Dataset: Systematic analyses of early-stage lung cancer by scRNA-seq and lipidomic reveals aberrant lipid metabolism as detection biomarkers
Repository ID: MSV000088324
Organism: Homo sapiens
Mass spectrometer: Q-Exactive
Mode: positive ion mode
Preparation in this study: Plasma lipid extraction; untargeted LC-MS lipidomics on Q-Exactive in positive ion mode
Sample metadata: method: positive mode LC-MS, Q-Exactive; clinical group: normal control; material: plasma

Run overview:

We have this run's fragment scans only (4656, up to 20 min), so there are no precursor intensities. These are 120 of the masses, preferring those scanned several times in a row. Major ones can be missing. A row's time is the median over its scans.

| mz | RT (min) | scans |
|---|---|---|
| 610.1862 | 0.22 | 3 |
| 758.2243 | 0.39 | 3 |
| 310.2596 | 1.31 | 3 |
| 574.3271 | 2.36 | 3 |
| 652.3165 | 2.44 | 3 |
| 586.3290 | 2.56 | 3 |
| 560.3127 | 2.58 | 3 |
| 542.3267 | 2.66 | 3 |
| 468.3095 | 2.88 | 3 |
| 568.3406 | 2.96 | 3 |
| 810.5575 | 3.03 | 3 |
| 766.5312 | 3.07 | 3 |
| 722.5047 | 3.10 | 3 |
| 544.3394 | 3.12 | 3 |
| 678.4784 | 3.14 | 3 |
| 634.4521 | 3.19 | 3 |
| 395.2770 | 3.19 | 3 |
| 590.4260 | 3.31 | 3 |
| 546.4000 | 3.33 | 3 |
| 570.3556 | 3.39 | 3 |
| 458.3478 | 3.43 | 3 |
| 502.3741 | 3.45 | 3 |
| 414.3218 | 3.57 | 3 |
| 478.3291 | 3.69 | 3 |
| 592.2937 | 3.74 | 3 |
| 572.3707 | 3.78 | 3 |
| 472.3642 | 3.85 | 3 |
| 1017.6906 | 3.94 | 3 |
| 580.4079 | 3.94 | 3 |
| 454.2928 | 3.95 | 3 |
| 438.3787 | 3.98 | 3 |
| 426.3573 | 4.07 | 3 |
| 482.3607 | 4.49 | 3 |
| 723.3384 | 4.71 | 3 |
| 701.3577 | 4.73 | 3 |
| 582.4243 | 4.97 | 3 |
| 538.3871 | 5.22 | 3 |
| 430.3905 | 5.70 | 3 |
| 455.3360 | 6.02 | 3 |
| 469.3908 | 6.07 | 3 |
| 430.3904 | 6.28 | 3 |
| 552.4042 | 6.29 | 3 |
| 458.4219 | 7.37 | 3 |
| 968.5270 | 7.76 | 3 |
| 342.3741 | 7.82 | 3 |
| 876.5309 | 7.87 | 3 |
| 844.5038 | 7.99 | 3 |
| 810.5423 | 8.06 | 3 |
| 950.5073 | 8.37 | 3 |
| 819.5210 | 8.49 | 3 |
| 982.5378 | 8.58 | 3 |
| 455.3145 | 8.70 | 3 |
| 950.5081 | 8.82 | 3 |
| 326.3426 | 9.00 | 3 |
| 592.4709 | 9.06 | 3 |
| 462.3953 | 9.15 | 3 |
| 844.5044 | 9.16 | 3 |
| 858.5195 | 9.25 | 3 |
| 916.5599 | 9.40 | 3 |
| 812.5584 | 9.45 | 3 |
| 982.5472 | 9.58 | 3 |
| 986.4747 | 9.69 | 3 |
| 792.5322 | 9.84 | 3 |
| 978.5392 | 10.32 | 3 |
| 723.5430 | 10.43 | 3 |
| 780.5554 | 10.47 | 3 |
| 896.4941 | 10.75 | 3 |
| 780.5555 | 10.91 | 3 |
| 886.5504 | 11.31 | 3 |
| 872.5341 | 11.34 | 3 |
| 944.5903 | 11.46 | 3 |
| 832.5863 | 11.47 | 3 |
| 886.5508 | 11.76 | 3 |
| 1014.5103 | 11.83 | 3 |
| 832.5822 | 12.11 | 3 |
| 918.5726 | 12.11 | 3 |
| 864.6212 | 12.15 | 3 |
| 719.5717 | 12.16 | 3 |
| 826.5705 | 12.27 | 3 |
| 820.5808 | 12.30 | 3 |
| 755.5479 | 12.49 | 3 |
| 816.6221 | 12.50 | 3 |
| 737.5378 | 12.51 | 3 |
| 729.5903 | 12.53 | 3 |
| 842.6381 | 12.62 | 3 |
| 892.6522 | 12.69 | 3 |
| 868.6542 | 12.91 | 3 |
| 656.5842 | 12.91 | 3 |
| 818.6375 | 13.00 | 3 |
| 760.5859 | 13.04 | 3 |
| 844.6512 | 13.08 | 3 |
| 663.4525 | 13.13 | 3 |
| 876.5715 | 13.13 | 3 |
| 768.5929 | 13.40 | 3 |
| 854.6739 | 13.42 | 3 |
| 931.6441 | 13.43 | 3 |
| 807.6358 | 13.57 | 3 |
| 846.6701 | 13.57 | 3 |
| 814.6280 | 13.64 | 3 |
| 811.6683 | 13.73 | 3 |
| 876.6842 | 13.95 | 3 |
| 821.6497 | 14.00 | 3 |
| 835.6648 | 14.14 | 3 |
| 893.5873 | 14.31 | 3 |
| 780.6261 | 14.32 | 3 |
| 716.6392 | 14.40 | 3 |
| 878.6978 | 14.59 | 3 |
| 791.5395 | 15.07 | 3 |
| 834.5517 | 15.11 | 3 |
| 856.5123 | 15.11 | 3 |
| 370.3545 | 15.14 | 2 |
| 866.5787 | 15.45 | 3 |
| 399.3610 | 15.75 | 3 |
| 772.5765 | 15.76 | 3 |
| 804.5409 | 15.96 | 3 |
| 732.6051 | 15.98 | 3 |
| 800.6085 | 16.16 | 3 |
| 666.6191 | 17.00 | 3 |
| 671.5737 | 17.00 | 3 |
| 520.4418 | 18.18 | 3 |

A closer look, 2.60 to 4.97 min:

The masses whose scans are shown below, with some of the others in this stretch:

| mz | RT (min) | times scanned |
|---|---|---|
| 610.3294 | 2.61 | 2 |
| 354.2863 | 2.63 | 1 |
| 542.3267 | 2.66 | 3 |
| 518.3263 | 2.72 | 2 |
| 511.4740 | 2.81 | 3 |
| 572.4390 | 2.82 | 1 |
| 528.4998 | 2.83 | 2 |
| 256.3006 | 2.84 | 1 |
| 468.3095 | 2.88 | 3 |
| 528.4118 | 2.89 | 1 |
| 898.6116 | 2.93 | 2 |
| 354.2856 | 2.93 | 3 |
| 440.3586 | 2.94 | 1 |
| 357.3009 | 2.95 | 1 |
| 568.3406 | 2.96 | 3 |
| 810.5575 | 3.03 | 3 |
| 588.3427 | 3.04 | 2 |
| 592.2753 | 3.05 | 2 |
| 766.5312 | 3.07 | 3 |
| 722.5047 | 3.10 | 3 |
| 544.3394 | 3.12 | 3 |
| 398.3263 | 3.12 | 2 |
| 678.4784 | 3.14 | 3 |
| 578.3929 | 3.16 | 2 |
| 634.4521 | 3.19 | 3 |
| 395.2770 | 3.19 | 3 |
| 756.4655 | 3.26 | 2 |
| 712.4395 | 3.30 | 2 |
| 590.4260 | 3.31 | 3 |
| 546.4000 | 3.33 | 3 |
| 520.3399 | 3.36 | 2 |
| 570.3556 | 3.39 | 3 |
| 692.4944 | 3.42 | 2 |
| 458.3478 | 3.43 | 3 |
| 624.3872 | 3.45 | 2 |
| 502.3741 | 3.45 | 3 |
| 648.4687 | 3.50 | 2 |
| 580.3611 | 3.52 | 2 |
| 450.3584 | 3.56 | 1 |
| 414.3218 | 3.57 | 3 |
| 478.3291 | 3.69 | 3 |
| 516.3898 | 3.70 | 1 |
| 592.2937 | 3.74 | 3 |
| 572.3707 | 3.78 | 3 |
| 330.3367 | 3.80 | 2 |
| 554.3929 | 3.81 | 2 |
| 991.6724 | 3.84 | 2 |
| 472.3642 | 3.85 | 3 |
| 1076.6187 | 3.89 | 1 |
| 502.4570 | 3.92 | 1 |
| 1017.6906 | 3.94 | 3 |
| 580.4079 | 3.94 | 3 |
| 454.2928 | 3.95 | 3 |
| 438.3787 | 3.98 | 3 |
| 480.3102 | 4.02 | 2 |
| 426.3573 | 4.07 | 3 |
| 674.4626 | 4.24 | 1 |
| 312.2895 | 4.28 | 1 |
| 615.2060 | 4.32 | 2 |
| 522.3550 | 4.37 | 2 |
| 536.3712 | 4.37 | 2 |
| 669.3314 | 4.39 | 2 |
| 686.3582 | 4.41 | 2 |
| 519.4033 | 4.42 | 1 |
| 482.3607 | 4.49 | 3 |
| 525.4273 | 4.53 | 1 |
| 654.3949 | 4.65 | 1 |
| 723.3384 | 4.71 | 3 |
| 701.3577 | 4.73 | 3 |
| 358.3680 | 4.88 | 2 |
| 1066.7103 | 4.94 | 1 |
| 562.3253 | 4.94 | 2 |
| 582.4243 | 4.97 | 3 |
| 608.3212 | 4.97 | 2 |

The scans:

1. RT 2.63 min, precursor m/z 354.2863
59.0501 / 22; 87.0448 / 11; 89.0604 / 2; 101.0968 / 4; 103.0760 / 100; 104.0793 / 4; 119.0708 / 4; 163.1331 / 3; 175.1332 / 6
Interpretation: C17H40NO6+; most likely C17H36O6 as [M+NH4]+. No structure assigned. Class: Organooxygen compounds.
Structure candidates for C17H36O6 [M+NH4]+, most likely first:
- CCCCOCCOCCOCOCCOCCOCCCC: 0.42
- none of these: 0.58

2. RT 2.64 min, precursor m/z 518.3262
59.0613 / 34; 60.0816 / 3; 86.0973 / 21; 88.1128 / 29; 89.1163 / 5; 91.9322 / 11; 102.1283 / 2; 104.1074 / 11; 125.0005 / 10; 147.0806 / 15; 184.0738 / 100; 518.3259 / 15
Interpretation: Level 3: LPC 18:3 | C26H48NO7P | [M+H]+. The chain is known only by its carbons and double bonds.

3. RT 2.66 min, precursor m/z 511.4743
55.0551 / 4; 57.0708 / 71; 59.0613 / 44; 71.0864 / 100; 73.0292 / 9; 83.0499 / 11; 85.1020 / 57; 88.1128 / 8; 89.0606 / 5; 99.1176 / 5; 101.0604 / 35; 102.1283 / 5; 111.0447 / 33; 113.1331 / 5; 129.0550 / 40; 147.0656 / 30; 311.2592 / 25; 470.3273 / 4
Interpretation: Composition C32H63O4+; not identified further. Class: Fatty Acyls.

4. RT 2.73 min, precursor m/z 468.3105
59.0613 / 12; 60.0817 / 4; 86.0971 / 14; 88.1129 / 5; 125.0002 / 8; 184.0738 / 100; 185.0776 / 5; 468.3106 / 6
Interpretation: Composition C22H47NO7P+; not identified further.

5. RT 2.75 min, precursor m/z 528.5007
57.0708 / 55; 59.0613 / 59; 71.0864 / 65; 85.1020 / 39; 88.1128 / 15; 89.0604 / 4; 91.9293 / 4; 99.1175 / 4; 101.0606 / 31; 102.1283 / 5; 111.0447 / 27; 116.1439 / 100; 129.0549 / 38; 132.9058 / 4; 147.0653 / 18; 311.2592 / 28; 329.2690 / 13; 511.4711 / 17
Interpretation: Composition C32H66NO4+; not identified further. Class: Fatty Acyls.

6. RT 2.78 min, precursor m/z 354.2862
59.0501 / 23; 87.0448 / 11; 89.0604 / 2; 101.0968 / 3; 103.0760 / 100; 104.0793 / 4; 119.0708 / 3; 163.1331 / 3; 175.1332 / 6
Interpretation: C17H40NO6+; most likely C17H36O6 as [M+NH4]+. No structure assigned. Class: Organooxygen compounds.
Structure candidates for C17H36O6 [M+NH4]+, most likely first:
- CCCCOCCOCCOCOCCOCCOCCCC: 0.42
- none of these: 0.58

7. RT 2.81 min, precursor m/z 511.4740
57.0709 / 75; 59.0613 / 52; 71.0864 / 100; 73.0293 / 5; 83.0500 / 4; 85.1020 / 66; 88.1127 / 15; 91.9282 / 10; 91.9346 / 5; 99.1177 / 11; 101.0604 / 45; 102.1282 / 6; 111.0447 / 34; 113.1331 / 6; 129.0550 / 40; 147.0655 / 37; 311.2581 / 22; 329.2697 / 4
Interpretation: Composition C32H63O4+; not identified further. Class: Fatty Acyls.

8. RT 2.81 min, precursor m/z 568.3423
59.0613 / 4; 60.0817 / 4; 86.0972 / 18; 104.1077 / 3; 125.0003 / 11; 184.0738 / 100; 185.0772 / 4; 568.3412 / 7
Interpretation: LPC 22:6, C30H50NO7P, [M+H]+; lysophosphatidylcholine by its class-specific fragments.

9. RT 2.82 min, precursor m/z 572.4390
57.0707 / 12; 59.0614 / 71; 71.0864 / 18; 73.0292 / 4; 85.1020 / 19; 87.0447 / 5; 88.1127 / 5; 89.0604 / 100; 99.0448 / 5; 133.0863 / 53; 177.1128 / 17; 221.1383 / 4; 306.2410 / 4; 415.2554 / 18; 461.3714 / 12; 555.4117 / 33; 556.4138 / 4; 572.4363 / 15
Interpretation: Losses from the precursor: NH3 to 555.4117. Tentatively CCCCCCCCCCOCCOCCOCCOCCOCCOCCOCCOCCOCCO or a related isomer (C28H58O10, [M+NH4]+). Class: Organooxygen compounds.

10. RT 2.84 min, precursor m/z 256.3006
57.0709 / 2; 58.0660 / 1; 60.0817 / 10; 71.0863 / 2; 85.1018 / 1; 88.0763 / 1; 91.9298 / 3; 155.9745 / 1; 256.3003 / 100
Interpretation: Trimethyltetradecylammonium, CCCCCCCCCCCCCC[N+](C)(C)C or a close isomer (C17H38N, [M]+). Class: Organonitrogen compounds.

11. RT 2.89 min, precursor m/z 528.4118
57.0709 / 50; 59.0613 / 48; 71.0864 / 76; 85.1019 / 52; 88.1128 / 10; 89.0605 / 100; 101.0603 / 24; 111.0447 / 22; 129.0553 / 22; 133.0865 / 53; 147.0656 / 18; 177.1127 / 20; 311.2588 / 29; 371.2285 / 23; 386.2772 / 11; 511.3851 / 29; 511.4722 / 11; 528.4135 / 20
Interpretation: Losses from the precursor: NH3 to 511.3851. Tentatively CCCCCCCCCCOCCOCCOCCOCCOCCOCCOCCOCCO or a related isomer (C26H54O9, [M+NH4]+).

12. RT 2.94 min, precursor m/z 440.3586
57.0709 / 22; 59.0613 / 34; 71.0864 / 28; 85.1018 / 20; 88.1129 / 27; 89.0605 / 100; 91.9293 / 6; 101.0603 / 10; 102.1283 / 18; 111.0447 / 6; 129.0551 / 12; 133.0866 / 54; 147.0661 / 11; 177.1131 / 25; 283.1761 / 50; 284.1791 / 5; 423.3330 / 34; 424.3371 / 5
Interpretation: Losses from the precursor: NH3 to 423.3330. Best ion formula, uncertain: C22H50NO7+. Class: Organooxygen compounds.

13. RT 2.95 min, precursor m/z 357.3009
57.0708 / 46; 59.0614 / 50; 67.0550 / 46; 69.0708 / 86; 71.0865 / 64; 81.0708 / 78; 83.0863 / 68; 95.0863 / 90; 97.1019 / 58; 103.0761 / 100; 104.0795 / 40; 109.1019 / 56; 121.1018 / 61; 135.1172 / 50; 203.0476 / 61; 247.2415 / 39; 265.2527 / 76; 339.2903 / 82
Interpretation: Lipid MG 18:1 (C21H40O4, [M+H]+); chains and positions are not fixed.

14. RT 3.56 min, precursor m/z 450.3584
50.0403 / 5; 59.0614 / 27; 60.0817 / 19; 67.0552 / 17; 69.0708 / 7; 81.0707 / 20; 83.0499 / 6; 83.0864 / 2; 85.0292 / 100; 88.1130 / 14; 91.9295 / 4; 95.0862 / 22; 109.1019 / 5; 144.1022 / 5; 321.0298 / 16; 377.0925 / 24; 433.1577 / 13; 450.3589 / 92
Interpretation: Composition C27H48NO4+; not identified further. Class: Fatty Acyls.

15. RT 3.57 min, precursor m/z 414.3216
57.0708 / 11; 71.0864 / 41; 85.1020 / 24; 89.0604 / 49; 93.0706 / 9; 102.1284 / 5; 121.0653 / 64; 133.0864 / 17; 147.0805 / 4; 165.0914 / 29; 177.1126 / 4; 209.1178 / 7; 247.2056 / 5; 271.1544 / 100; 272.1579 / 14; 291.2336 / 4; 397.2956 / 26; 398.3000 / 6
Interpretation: Composition C23H44NO5+; not identified further.

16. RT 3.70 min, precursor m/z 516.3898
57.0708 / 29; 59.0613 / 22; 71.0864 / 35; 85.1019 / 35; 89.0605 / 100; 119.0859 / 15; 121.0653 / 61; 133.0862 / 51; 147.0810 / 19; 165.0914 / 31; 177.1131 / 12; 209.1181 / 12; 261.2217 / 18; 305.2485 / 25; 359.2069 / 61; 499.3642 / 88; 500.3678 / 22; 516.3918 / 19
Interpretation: C28H54NO7+; most likely C28H50O7 as [M+NH4]+. No structure assigned.
Structure candidates for C28H50O7 [M+NH4]+, most likely first:
- CCCCCCCCCCc1ccc(OCCOCCOCCOCCOCCOCCO)cc1: 0.20
- none of these: 0.80

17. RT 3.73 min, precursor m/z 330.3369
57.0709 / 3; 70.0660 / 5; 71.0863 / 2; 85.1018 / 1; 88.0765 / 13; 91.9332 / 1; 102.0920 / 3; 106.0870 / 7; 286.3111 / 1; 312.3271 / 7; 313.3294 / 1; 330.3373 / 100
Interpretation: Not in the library, but it fragments like Lauryldiethanolamine (CCCCCCCCCCCCN(CCO)CCO) offset by +56.0626 = +C4H8. Likely C20H43NO2, observed as [M+H]+. Probably C4H8 more (longer chain); the site is not known. The link is tentative.

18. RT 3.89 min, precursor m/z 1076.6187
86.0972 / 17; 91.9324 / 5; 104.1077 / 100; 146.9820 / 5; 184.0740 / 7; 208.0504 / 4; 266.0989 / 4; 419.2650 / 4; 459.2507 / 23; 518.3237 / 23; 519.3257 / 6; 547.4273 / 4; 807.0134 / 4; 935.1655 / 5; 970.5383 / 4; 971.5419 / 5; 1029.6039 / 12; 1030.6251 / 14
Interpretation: Low-mass fragments fit 104.1077 C5H14NO+, 86.0972 C5H12N+. Possible markers: 104.1077 (choline). No confident formula. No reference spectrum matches.

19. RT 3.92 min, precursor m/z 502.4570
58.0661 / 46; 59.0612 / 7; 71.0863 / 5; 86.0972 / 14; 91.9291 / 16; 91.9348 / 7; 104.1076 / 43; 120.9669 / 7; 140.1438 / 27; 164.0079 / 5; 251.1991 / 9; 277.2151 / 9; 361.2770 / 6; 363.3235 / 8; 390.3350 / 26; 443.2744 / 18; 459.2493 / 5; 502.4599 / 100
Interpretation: Low-mass fragments fit 140.1438 C9H18N+, 104.1076 C5H14NO+, 86.0972 C5H12N+, 59.0612 C2H7N2+, 58.0661 C3H8N+. Possible markers: 104.1076 (choline), 86.0972 (leucine or isoleucine immonium). No confident formula. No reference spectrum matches.

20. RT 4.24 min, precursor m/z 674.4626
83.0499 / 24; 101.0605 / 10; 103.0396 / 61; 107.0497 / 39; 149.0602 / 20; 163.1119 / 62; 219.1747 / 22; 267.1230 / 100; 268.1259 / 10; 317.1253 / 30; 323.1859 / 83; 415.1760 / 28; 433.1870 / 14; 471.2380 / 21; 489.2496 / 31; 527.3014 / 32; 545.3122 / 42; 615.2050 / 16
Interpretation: C39H64NO8+; most likely C39H60O8 as [M+NH4]+. No structure assigned.
Structure candidates for C39H60O8 [M+NH4]+, most likely first:
- CC(C)(C)c1cc(CCC(=O)OCC(CO)(CO)COC(=O)CCc2cc(C(C)(C)C)c(O)c(C(C)(C)C)c2)cc(C(C)(C)C)c1O: 0.48
- none of these: 0.52

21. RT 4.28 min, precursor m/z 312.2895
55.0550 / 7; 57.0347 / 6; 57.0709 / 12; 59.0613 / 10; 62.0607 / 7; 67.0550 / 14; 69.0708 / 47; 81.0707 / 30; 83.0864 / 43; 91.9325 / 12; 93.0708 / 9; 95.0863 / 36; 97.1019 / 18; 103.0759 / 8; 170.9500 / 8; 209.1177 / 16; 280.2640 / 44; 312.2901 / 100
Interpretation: Composition C19H38NO2+; not identified further.

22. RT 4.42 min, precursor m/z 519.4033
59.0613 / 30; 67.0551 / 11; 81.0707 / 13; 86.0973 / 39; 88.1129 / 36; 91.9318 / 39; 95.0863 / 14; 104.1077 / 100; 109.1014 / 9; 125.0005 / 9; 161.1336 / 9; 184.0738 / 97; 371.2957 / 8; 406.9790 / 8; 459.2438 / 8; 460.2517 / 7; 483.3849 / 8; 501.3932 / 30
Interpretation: Losses from the precursor: H2O to 501.3932. Low-mass fragments fit 104.1077 C5H14NO+, 95.0863 C7H11+, 88.1129 C5H14N+, 86.0973 C5H12N+, 59.0613 C2H7N2+. Possible markers: 104.1077 (choline). No confident formula. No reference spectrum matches.

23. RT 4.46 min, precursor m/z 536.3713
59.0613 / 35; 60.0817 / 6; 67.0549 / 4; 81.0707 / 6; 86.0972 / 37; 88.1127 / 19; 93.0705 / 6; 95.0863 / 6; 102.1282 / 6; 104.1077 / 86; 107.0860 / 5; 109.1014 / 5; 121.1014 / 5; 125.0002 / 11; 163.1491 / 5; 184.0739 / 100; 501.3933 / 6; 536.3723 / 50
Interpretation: [M+H]+ of LPC 19:1, C27H54NO7P (rule-based lipid annotation). Double-bond position and branching are not determined.

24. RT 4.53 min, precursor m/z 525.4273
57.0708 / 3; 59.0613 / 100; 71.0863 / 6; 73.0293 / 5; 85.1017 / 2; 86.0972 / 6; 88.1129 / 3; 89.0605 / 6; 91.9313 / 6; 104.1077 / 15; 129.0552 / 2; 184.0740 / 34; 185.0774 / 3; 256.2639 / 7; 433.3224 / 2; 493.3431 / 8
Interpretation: Low-mass fragments fit 104.1077 C5H14NO+, 89.0605 C4H9O2+, 86.0972 C5H12N+, 71.0863 C5H11+, 59.0613 C2H7N2+. Possible markers: 104.1077 (choline). No confident formula. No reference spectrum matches.

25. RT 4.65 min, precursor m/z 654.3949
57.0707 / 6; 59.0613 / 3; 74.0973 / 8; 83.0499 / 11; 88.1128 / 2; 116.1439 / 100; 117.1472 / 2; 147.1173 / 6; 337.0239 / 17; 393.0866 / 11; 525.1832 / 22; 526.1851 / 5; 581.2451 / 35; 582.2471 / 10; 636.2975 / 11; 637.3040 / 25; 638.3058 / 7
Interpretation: Low-mass fragments fit 116.1439 C7H18N+, 74.0973 C4H12N+, 57.0707 C4H9+. No confident formula. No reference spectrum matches.

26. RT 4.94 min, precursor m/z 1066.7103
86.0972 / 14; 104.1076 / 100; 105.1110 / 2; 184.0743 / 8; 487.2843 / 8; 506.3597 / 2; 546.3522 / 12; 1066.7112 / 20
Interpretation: Low-mass fragments fit 104.1076 C5H14NO+, 86.0972 C5H12N+. Possible markers: 104.1076 (choline). No confident formula. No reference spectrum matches.

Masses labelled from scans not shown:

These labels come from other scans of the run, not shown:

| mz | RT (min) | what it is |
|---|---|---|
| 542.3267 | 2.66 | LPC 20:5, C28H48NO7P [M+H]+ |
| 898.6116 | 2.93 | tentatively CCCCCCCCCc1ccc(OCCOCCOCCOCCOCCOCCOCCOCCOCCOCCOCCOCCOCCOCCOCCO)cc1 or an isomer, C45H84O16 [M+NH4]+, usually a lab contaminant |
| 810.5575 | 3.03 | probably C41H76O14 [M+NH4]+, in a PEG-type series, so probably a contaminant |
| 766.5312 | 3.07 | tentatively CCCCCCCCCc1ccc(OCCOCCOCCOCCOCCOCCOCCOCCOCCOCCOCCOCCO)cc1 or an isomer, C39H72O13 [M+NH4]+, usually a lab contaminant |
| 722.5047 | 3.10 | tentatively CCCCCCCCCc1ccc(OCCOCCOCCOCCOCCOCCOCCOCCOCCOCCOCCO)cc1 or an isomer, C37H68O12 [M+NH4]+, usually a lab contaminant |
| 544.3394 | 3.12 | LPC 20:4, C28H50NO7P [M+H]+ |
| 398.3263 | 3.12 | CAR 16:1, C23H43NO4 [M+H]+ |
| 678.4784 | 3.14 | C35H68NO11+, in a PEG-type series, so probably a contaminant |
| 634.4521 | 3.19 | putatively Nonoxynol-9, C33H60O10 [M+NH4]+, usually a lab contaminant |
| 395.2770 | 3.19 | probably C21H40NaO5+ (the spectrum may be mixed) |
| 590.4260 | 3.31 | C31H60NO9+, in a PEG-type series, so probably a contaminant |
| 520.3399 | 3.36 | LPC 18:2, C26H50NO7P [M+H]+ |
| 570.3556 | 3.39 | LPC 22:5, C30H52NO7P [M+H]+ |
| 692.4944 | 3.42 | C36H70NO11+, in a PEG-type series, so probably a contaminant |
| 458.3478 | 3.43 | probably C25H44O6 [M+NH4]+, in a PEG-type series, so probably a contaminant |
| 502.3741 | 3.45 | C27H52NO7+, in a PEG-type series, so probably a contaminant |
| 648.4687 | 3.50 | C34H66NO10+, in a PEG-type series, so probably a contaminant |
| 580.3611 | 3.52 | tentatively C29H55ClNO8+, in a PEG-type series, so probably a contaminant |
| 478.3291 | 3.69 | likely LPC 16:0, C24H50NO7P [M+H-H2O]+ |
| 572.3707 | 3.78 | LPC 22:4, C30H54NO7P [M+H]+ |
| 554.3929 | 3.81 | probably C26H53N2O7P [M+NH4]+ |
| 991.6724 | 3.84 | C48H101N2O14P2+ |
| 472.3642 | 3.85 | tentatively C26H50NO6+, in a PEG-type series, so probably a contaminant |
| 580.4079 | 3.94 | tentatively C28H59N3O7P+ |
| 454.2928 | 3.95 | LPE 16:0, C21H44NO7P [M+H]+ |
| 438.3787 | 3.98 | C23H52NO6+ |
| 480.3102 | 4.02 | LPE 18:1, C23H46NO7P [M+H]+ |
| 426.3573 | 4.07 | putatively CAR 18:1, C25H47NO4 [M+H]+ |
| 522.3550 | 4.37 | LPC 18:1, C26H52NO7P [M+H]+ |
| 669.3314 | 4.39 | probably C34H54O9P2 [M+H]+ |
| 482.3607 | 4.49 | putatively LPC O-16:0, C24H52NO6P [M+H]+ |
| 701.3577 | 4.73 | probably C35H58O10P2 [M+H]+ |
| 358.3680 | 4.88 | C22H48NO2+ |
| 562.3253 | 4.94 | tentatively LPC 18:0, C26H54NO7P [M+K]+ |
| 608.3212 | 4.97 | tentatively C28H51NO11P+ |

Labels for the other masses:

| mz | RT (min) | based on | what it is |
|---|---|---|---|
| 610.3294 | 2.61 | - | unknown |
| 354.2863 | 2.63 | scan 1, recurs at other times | probably C17H36O6 [M+NH4]+ (perhaps background, or a peak's tail) |
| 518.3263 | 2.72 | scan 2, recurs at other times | LPC 18:3, C26H48NO7P [M+H]+ (perhaps background, or a peak's tail) |
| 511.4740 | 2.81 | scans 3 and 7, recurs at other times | C32H63O4+ (perhaps background, or a peak's tail) |
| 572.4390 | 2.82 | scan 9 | tentatively CCCCCCCCCCOCCOCCOCCOCCOCCOCCOCCOCCOCCO or an isomer, C28H58O10 [M+NH4]+, usually a lab contaminant |
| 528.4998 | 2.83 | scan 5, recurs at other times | C32H66NO4+ (perhaps background, or a peak's tail) |
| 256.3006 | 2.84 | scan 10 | Trimethyltetradecylammonium or an isomer, C17H38N [M]+, usually a lab contaminant |
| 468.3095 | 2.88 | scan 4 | C22H47NO7P+ |
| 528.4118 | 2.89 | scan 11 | tentatively CCCCCCCCCCOCCOCCOCCOCCOCCOCCOCCOCCO or an isomer, C26H54O9 [M+NH4]+, usually a lab contaminant |
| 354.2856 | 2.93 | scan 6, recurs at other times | probably C17H36O6 [M+NH4]+ (perhaps background, or a peak's tail) |
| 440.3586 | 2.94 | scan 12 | tentatively C22H50NO7+ |
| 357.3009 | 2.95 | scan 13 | MG 18:1, C21H40O4 [M+H]+ |
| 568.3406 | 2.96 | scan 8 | LPC 22:6, C30H50NO7P [M+H]+ |
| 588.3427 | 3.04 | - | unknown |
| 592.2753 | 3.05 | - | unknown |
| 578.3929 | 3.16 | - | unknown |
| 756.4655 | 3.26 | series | likely a PEG-type polymer or detergent, in a series with steps of C2H4O |
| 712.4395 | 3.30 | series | likely a PEG-type polymer or detergent, in a series with steps of C2H4O |
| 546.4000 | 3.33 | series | likely a PEG-type polymer or detergent, in a series with steps of C2H4O |
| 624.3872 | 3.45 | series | likely a PEG-type polymer or detergent, in a series with steps of C2H4O |
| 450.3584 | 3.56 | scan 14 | C27H48NO4+ |
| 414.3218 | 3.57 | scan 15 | C23H44NO5+, in a PEG-type series, so probably a contaminant |
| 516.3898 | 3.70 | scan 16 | probably C28H50O7 [M+NH4]+, in a PEG-type series, so probably a contaminant |
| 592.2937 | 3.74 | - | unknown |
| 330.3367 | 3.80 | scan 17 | probably C20H43NO2 [M+H]+ |
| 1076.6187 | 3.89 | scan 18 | unknown |
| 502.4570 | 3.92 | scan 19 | unknown |
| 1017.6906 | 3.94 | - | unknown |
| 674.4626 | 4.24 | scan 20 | probably C39H60O8 [M+NH4]+ |
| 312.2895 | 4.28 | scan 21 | C19H38NO2+ |
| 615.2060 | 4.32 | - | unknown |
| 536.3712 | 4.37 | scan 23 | LPC 19:1, C27H54NO7P [M+H]+ |
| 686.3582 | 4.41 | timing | probably [M+NH4]+ of the molecule that gives 669.3314 (C34H54O9P2) |
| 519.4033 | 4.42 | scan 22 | unknown |
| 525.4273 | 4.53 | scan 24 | unknown |
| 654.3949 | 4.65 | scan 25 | unknown |
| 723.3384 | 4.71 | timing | probably [M+Na]+ of the molecule that gives 701.3577 (C35H58O10P2) |
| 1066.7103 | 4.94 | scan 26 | unknown |
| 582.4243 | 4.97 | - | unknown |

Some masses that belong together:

- At 4.39 min, 2 masses probably come from one molecule, C34H54O9P2: 669.3314 [M+H]+ and 686.3582 [M+NH4]+.
- At 4.73 min, 2 masses probably come from one molecule, C35H58O10P2: 701.3577 [M+H]+ and 723.3384 [M+Na]+.